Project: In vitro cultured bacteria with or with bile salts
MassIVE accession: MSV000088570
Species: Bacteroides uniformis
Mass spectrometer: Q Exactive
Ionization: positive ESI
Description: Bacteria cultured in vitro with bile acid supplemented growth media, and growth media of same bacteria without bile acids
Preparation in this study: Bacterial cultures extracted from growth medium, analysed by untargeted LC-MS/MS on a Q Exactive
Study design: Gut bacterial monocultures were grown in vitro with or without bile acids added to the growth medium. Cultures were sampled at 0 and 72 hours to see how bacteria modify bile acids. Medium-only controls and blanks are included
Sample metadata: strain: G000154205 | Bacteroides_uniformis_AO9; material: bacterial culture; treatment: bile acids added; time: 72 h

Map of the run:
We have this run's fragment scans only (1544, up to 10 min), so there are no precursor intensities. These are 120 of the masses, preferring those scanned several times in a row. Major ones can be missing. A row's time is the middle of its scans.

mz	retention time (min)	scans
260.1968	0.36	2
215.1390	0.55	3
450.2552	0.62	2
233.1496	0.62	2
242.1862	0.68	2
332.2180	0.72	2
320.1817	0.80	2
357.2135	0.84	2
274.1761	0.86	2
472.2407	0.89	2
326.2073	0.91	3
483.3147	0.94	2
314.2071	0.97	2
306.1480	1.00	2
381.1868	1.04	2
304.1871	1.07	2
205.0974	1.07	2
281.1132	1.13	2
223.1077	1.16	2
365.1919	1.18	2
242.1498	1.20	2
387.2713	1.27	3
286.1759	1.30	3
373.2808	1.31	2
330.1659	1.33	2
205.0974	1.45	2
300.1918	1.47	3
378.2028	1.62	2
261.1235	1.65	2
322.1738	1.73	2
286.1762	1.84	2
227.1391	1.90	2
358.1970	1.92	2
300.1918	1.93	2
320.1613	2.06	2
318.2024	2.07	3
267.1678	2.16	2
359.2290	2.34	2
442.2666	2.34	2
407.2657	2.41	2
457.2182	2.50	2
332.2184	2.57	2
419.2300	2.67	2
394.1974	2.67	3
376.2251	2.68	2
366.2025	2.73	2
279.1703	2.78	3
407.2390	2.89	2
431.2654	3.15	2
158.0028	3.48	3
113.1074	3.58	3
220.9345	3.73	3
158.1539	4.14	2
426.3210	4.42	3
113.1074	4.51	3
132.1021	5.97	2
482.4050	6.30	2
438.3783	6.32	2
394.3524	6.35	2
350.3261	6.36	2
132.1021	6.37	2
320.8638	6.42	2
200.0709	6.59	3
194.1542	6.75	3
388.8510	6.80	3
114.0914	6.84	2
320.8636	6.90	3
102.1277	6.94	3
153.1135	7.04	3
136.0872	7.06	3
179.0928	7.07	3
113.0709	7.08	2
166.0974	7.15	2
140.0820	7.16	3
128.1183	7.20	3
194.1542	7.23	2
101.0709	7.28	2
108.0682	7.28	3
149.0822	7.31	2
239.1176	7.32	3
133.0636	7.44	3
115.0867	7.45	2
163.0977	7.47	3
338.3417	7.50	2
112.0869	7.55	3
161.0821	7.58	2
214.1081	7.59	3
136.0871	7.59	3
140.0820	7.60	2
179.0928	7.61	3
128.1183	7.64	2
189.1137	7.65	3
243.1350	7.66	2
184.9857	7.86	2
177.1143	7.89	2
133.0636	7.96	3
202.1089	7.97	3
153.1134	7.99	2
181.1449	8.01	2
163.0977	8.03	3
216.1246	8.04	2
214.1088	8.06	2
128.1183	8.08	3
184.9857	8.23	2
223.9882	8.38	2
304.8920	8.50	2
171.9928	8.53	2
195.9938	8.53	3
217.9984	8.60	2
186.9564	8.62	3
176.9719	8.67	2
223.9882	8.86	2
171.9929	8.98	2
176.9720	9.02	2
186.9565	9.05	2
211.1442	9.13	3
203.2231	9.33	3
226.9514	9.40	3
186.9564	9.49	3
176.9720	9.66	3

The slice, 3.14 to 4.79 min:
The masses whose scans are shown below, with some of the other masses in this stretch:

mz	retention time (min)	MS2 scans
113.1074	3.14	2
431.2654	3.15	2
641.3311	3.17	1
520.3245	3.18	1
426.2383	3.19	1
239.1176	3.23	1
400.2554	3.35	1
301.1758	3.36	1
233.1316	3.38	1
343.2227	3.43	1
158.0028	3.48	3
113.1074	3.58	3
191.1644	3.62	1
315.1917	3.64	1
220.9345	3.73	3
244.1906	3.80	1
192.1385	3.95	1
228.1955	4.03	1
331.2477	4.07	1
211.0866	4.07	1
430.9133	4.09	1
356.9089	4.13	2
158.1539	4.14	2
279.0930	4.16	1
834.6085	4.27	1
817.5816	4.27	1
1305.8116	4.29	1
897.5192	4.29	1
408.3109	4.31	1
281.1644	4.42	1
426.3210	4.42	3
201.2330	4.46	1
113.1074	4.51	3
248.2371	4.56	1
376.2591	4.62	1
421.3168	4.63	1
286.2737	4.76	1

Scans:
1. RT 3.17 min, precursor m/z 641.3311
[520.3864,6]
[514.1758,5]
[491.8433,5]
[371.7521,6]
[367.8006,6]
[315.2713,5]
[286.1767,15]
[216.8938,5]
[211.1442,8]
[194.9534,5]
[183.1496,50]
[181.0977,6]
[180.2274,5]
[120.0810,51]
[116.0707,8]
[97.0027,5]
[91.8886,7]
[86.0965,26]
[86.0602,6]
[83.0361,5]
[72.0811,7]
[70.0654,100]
Small ions: 120.0810 C8H10N+, 116.0707 C5H10NO2+, 86.0965 C5H12N+, 86.0602 C4H8NO+, 72.0811 C4H10N+, 70.0654 C4H8N+. Formula: undetermined. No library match.

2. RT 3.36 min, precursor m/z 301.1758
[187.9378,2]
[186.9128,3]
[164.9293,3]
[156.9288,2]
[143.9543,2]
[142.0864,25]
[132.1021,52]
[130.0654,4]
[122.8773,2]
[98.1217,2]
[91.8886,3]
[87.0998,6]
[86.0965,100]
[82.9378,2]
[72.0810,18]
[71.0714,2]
Ion C14H25N2O5+, likely [M+H]+ of C14H24N2O5; structure open. (p = 0.99). Class: Carboxylic acids and derivatives.
Structure candidates for C14H24N2O5 [M+H]+, most likely first:
- CC(=O)C(=O)NC(C(=O)NC(CC(C)C)C(=O)O)C(C)C (in silico), p=8%
- CC(C)CC(NC(=O)C(CC(C)C)NC(=O)C=O)C(=O)O, p=4%
- none of these, p=88%
Peak formulas, by exact mass:
- 72.0810 C4H10N+
- 86.0965 C5H12N+
- 130.0654 C9H8N+
- 132.1021 C6H14NO2+
- 142.0864 C7H12NO2+

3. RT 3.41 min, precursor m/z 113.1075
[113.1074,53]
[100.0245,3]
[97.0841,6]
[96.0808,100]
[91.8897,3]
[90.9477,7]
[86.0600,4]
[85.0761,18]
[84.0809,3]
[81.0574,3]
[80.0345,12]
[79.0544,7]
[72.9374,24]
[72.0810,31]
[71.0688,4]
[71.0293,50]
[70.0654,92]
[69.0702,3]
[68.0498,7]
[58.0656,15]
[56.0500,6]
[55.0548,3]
Composition C6H13N2+; not identified further. (p = 1.00).
Peak formulas, by exact mass:
- 56.0500 C3H6N+
- 58.0656 C3H8N+
- 68.0498 C4H6N+
- 70.0654 C4H8N+
- 72.0810 C4H10N+
- 85.0761 C4H9N2+
- 96.0808 C6H10N+
- 113.1074 C6H13N2+ (precursor)

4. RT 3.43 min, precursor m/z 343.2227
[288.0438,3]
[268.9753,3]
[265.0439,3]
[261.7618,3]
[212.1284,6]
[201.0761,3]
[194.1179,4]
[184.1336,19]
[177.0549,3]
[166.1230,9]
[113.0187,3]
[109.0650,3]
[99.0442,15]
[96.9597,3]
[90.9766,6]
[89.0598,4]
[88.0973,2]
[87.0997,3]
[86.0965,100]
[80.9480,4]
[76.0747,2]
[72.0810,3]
Ion C17H31N2O5+, likely [M+H]+ of C17H30N2O5; structure open. (p = 0.95).
Structure candidates for C17H30N2O5 [M+H]+, most likely first:
- CC(=O)CCC(=O)NC(CC(C)C)C(=O)NC(CC(C)C)C(=O)O (in silico), p=12%
- none of these, p=88%
Peak formulas, by exact mass:
- 86.0965 C5H12N+
- 99.0442 C5H7O2+
- 166.1230 C10H16NO+
- 184.1336 C10H18NO2+
- 194.1179 C11H16NO2+
- 212.1284 C11H18NO3+

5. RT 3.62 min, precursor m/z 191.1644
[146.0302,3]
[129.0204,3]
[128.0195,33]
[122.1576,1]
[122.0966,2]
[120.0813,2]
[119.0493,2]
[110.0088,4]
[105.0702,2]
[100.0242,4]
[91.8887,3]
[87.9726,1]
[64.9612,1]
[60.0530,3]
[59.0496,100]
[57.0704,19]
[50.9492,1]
Ion C10H23O3+, likely [M+H]+ of C10H22O3; structure open. (p = 0.91).
Structure candidates for C10H22O3 [M+H]+, most likely first:
- 1-(1-butoxypropan-2-yloxy)propan-2-ol, CCCCOCC(C)OCC(C)O, p=27%
- 2-(2-butoxypropoxy)propan-1-ol, CCCCOC(C)COC(C)CO, p=5%
- 3-(3-butoxypropoxy)propan-1-ol, CCCCOCCCOCCCO (in silico), p=3%
- 1-(2-butoxypropoxy)propan-2-ol, CCCCOC(C)COCC(C)O, p=3%
- none of these, p=62%
Peak formulas, by exact mass:
- 57.0704 C4H9+
- 59.0496 C3H7O+

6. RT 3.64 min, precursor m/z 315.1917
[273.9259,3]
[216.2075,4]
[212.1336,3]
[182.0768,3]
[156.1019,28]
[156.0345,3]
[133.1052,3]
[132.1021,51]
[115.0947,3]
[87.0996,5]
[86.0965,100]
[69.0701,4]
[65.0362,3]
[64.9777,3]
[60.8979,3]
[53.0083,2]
Ion C15H27N2O5+, likely [M+H]+ of C15H26N2O5; structure open. (p = 0.97). Class: Carboxylic acids and derivatives.
Peak formulas, by exact mass:
- 69.0701 C5H9+
- 86.0965 C5H12N+
- 132.1021 C6H14NO2+
- 156.1019 C8H14NO2+

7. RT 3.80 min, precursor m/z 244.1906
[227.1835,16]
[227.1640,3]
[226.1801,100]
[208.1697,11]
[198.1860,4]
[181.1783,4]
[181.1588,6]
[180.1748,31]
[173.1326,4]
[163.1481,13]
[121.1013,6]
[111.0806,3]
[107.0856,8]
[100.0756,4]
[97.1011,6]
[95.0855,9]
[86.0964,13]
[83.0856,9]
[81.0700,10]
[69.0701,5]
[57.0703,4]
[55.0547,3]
Ion C13H26NO3+, likely [M+H]+ of C13H25NO3; structure open. (p = 0.97). Class: Fatty Acyls.
Structure candidates for C13H25NO3 [M+H]+, most likely first:
- 13-amino-13-oxotridecanoic acid, NC(=O)CCCCCCCCCCCC(=O)O (in silico), p=21%
- none of these, p=79%
Peak formulas, by exact mass:
- 69.0701 C5H9+
- 81.0700 C6H9+
- 83.0856 C6H11+
- 86.0964 C5H12N+
- 95.0855 C7H11+
- 97.1011 C7H13+
- 107.0856 C8H11+
- 121.1013 C9H13+
- 163.1481 C12H19+
- 173.1326 C13H17+
- 180.1748 C12H22N+
- 181.1588 C12H21O+
- 198.1860 C12H24NO+
- 208.1697 C13H22NO+
- 226.1801 C13H24NO2+

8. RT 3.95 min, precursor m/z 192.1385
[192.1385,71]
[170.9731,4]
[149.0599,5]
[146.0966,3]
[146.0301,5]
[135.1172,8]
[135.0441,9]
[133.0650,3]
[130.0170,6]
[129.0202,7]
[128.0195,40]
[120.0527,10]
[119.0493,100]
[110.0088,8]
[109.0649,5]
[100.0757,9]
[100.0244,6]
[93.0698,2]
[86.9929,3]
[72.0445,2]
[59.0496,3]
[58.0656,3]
Composition C12H18NO+; not identified further. (p = 1.00).
Peak formulas, by exact mass:
- 100.0757 C5H10NO+
- 109.0649 C7H9O+
- 119.0493 C8H7O+
- 135.1172 C10H15+
- 192.1385 C12H18NO+ (precursor)

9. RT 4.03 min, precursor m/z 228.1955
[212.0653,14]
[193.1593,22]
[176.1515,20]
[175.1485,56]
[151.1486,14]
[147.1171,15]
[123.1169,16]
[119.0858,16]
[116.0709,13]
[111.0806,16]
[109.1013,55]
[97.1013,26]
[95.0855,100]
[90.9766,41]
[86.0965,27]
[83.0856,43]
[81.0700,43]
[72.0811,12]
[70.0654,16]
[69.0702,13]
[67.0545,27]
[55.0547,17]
Ion C13H26NO2+, likely [M+H]+ of C13H25NO2; structure open. (p = 0.80).
Peak formulas, by exact mass:
- 55.0547 C4H7+
- 67.0545 C5H7+
- 69.0702 C5H9+
- 70.0654 C4H8N+
- 72.0811 C4H10N+
- 81.0700 C6H9+
- 83.0856 C6H11+
- 86.0965 C5H12N+
- 95.0855 C7H11+
- 97.1013 C7H13+
- 109.1013 C8H13+
- 111.0806 C7H11O+
- 116.0709 C5H10NO2+
- 119.0858 C9H11+
- 123.1169 C9H15+
- 147.1171 C11H15+
- 151.1486 C11H19+
- 175.1485 C13H19+
- 193.1593 C13H21O+

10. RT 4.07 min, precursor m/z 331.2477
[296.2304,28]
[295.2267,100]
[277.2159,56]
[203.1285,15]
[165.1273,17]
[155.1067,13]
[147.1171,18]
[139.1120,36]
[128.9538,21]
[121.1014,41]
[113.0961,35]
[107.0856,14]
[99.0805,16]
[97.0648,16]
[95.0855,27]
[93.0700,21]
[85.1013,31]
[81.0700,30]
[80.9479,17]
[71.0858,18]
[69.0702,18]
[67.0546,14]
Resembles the [M+H]+ spectrum of FA 18:1;O2 (m/z 315.2530); the precursor differs by +O. Likely C18H34O5, observed as [M+H]+. The formula is firmer than the structure.
Peak formulas, by exact mass:
- 67.0546 C5H7+
- 69.0702 C5H9+
- 71.0858 C5H11+
- 81.0700 C6H9+
- 85.1013 C6H13+
- 93.0700 C7H9+
- 95.0855 C7H11+
- 97.0648 C6H9O+
- 99.0805 C6H11O+
- 107.0856 C8H11+
- 113.0961 C7H13O+
- 121.1014 C9H13+
- 139.1120 C9H15O+
- 147.1171 C11H15+
- 165.1273 C11H17O+
- 203.1285 C10H19O4+
- 277.2159 C18H29O2+
- 295.2267 C18H31O3+

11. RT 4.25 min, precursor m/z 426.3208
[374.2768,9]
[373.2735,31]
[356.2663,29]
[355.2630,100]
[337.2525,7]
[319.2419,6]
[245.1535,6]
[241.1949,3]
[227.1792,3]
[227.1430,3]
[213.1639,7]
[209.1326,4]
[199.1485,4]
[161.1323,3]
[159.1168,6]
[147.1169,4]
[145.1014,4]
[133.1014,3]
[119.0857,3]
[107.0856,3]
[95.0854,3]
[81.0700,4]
cholic acid, C24H40O5, [M+NH4]+, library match (level 2). SMILES C(C)(CCC(=O)O)C1CCC2C3C(O)CC4CC(O)CCC4(C)C3CC(O)C12C.
Peak formulas, by exact mass:
- 81.0700 C6H9+
- 95.0854 C7H11+
- 107.0856 C8H11+
- 119.0857 C9H11+
- 133.1014 C10H13+
- 145.1014 C11H13+
- 147.1169 C11H15+
- 159.1168 C12H15+
- 161.1323 C12H17+
- 199.1485 C15H19+
- 209.1326 C16H17+
- 213.1639 C16H21+
- 227.1430 C16H19O+
- 227.1792 C17H23+
- 337.2525 C24H33O+
- 355.2630 C24H35O2+
- 373.2735 C24H37O3+

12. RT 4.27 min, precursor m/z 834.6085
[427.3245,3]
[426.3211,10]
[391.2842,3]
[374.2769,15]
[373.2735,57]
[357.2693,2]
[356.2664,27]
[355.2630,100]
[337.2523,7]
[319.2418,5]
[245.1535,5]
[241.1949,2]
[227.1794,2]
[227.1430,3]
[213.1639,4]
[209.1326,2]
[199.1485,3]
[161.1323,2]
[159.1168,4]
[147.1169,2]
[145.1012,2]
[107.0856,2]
Composition C48H84NO10+; not identified further. (p = 0.95).
Peak formulas, by exact mass:
- 159.1168 C12H15+
- 213.1639 C16H21+
- 245.1535 C16H21O2+
- 319.2418 C24H31+
- 337.2523 C24H33O+
- 355.2630 C24H35O2+
- 373.2735 C24H37O3+
- 426.3211 C24H44NO5+

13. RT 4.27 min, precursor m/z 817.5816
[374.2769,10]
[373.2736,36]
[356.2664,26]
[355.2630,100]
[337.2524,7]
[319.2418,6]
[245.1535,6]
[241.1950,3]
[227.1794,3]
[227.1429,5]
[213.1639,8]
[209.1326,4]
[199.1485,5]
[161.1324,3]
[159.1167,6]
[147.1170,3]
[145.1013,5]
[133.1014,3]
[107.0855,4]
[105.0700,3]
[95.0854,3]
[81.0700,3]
Composition C48H81O10+; not identified further. (p = 1.00). Class: Steroids and steroid derivatives.
Peak formulas, by exact mass:
- 107.0855 C8H11+
- 145.1013 C11H13+
- 159.1167 C12H15+
- 199.1485 C15H19+
- 213.1639 C16H21+
- 227.1429 C16H19O+
- 245.1535 C16H21O2+
- 319.2418 C24H31+
- 337.2524 C24H33O+
- 355.2630 C24H35O2+
- 373.2736 C24H37O3+

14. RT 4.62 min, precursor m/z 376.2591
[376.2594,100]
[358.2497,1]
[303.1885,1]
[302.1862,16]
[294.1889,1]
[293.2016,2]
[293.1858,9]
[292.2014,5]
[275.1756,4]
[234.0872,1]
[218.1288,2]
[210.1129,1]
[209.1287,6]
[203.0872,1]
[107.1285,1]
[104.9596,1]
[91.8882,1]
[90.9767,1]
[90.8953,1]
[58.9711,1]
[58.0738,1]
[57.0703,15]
Composition C21H34N3O3+; not identified further. (p = 0.93).
Peak formulas, by exact mass:
- 57.0703 C4H9+
- 209.1287 C11H17N2O2+
- 210.1129 C11H16NO3+
- 218.1288 C12H16N3O+
- 234.0872 C11H12N3O3+
- 275.1756 C16H23N2O2+
- 292.2014 C16H26N3O2+
- 293.1858 C16H25N2O3+
- 293.2016 C20H25N2+
- 302.1862 C17H24N3O2+
- 358.2497 C21H32N3O2+
- 376.2594 C21H34N3O3+ (precursor)

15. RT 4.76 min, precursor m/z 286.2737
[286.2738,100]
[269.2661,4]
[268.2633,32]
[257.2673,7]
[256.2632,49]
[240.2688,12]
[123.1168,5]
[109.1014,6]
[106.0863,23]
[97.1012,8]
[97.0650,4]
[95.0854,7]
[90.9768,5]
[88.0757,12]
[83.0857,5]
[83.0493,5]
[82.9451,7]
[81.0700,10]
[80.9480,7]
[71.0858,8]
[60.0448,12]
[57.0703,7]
Ion C17H36NO2+, likely [M+H]+ of C17H35NO2; structure open. (p = 0.71).
Peak formulas, by exact mass:
- 57.0703 C4H9+
- 60.0448 C2H6NO+
- 71.0858 C5H11+
- 81.0700 C6H9+
- 83.0493 C5H7O+
- 83.0857 C6H11+
- 88.0757 C4H10NO+
- 95.0854 C7H11+
- 97.0650 C6H9O+
- 97.1012 C7H13+
- 106.0863 C4H12NO2+
- 109.1014 C8H13+
- 123.1168 C9H15+
- 240.2688 C16H34N+
- 256.2632 C16H34NO+
- 268.2633 C17H34NO+
- 286.2738 C17H36NO2+ (precursor)

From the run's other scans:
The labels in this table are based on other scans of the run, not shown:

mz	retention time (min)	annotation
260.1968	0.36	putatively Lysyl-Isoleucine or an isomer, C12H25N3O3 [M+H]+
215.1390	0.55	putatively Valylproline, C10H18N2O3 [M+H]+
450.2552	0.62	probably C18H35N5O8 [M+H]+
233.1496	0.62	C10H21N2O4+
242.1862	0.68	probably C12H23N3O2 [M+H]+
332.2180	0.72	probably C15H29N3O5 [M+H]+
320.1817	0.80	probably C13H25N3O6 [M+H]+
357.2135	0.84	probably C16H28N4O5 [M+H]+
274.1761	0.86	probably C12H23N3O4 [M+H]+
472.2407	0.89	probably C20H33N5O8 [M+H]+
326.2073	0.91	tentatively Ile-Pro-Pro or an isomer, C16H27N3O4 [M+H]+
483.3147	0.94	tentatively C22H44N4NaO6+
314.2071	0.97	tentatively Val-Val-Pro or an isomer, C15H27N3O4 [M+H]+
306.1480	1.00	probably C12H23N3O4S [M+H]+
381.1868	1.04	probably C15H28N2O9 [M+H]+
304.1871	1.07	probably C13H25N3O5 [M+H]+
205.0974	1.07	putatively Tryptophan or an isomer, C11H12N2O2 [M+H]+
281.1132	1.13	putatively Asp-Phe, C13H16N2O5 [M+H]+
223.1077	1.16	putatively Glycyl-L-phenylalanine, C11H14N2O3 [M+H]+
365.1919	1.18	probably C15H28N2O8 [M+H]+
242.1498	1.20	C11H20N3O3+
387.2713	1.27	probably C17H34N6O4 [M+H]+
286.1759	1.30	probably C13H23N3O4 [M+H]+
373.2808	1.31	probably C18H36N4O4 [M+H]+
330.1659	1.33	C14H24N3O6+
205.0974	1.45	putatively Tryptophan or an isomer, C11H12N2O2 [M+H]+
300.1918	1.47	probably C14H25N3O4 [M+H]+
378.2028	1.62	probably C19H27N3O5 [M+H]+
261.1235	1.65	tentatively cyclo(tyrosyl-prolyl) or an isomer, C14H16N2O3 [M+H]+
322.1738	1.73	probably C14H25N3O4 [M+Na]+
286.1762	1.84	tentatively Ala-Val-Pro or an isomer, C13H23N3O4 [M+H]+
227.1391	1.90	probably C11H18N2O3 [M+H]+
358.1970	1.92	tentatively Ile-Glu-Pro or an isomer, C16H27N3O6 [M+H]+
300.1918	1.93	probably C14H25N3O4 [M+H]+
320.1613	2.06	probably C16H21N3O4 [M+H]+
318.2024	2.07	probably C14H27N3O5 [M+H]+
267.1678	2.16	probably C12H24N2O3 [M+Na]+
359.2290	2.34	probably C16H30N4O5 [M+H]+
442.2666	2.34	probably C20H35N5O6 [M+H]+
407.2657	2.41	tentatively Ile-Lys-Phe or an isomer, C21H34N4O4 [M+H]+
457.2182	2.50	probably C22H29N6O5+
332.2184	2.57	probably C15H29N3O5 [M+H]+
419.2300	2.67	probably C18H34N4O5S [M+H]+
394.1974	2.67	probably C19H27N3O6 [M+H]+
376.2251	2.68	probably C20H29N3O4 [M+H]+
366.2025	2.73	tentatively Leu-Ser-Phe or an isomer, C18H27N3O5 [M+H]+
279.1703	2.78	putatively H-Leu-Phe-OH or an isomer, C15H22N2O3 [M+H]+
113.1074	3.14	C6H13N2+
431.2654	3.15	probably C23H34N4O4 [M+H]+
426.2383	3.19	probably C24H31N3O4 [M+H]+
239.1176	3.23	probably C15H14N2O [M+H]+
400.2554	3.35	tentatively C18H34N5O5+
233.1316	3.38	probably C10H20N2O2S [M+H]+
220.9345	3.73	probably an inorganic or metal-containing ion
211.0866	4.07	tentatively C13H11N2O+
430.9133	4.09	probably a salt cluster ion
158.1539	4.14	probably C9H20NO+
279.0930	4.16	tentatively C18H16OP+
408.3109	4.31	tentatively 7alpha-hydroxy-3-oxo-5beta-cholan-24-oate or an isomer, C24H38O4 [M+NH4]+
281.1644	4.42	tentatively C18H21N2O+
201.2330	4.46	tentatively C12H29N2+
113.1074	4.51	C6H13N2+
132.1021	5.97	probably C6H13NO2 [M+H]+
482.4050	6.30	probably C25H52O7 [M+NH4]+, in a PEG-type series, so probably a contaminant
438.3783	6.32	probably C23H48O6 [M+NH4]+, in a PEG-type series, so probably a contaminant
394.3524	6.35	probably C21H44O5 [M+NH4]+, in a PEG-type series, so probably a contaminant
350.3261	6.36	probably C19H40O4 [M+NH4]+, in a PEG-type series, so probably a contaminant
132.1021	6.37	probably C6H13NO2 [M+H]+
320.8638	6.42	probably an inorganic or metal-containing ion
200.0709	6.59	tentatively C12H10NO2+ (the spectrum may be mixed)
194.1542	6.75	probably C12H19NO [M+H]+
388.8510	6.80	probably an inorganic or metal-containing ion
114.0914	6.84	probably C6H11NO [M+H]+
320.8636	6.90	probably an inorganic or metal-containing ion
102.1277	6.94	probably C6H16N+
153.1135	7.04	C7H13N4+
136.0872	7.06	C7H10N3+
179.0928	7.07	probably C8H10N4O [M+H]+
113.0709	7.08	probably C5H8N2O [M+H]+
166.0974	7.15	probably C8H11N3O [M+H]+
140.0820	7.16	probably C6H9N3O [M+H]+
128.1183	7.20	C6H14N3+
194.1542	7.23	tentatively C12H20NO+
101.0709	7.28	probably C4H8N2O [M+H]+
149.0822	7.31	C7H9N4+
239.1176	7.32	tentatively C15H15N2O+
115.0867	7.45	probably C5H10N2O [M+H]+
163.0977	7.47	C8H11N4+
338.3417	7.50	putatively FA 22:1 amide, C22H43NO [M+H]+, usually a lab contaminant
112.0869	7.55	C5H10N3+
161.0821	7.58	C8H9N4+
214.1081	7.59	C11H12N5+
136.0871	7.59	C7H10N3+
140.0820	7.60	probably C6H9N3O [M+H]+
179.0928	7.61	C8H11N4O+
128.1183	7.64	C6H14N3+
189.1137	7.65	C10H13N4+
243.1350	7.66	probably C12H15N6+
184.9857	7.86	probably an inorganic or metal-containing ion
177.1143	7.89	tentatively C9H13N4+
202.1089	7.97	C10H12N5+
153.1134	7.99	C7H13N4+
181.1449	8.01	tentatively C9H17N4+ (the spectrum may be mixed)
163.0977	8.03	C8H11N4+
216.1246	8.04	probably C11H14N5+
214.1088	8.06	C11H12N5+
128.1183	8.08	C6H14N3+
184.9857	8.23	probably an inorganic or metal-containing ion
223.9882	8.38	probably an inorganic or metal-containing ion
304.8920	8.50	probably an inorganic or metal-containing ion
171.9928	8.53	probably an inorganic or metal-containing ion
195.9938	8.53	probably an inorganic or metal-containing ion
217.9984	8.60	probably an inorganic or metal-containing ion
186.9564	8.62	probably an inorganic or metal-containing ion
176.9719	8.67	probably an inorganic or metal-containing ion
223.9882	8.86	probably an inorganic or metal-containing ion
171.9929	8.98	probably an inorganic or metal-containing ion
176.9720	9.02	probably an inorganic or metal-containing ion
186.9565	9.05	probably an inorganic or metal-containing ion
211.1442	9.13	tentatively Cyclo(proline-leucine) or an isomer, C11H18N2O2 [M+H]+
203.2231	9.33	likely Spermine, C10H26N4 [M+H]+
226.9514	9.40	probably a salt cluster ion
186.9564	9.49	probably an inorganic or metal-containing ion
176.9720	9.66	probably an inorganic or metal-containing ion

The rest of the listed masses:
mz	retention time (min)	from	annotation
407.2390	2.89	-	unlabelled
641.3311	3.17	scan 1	unlabelled
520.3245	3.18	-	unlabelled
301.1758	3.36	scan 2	probably C14H24N2O5 [M+H]+
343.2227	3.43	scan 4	probably C17H30N2O5 [M+H]+
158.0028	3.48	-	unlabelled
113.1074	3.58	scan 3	C6H13N2+
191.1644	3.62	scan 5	probably C10H22O3 [M+H]+
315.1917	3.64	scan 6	probably C15H26N2O5 [M+H]+
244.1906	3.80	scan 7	probably C13H25NO3 [M+H]+
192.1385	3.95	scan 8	C12H18NO+
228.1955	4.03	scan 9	probably C13H25NO2 [M+H]+
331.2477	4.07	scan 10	probably C18H34O5 [M+H]+
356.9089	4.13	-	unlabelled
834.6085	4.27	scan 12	C48H84NO10+
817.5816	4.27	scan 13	C48H81O10+
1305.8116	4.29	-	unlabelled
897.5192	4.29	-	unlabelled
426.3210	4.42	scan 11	putatively cholic acid, C24H40O5 [M+NH4]+
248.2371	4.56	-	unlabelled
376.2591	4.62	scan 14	C21H34N3O3+
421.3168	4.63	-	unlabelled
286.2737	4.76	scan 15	probably C17H35NO2 [M+H]+
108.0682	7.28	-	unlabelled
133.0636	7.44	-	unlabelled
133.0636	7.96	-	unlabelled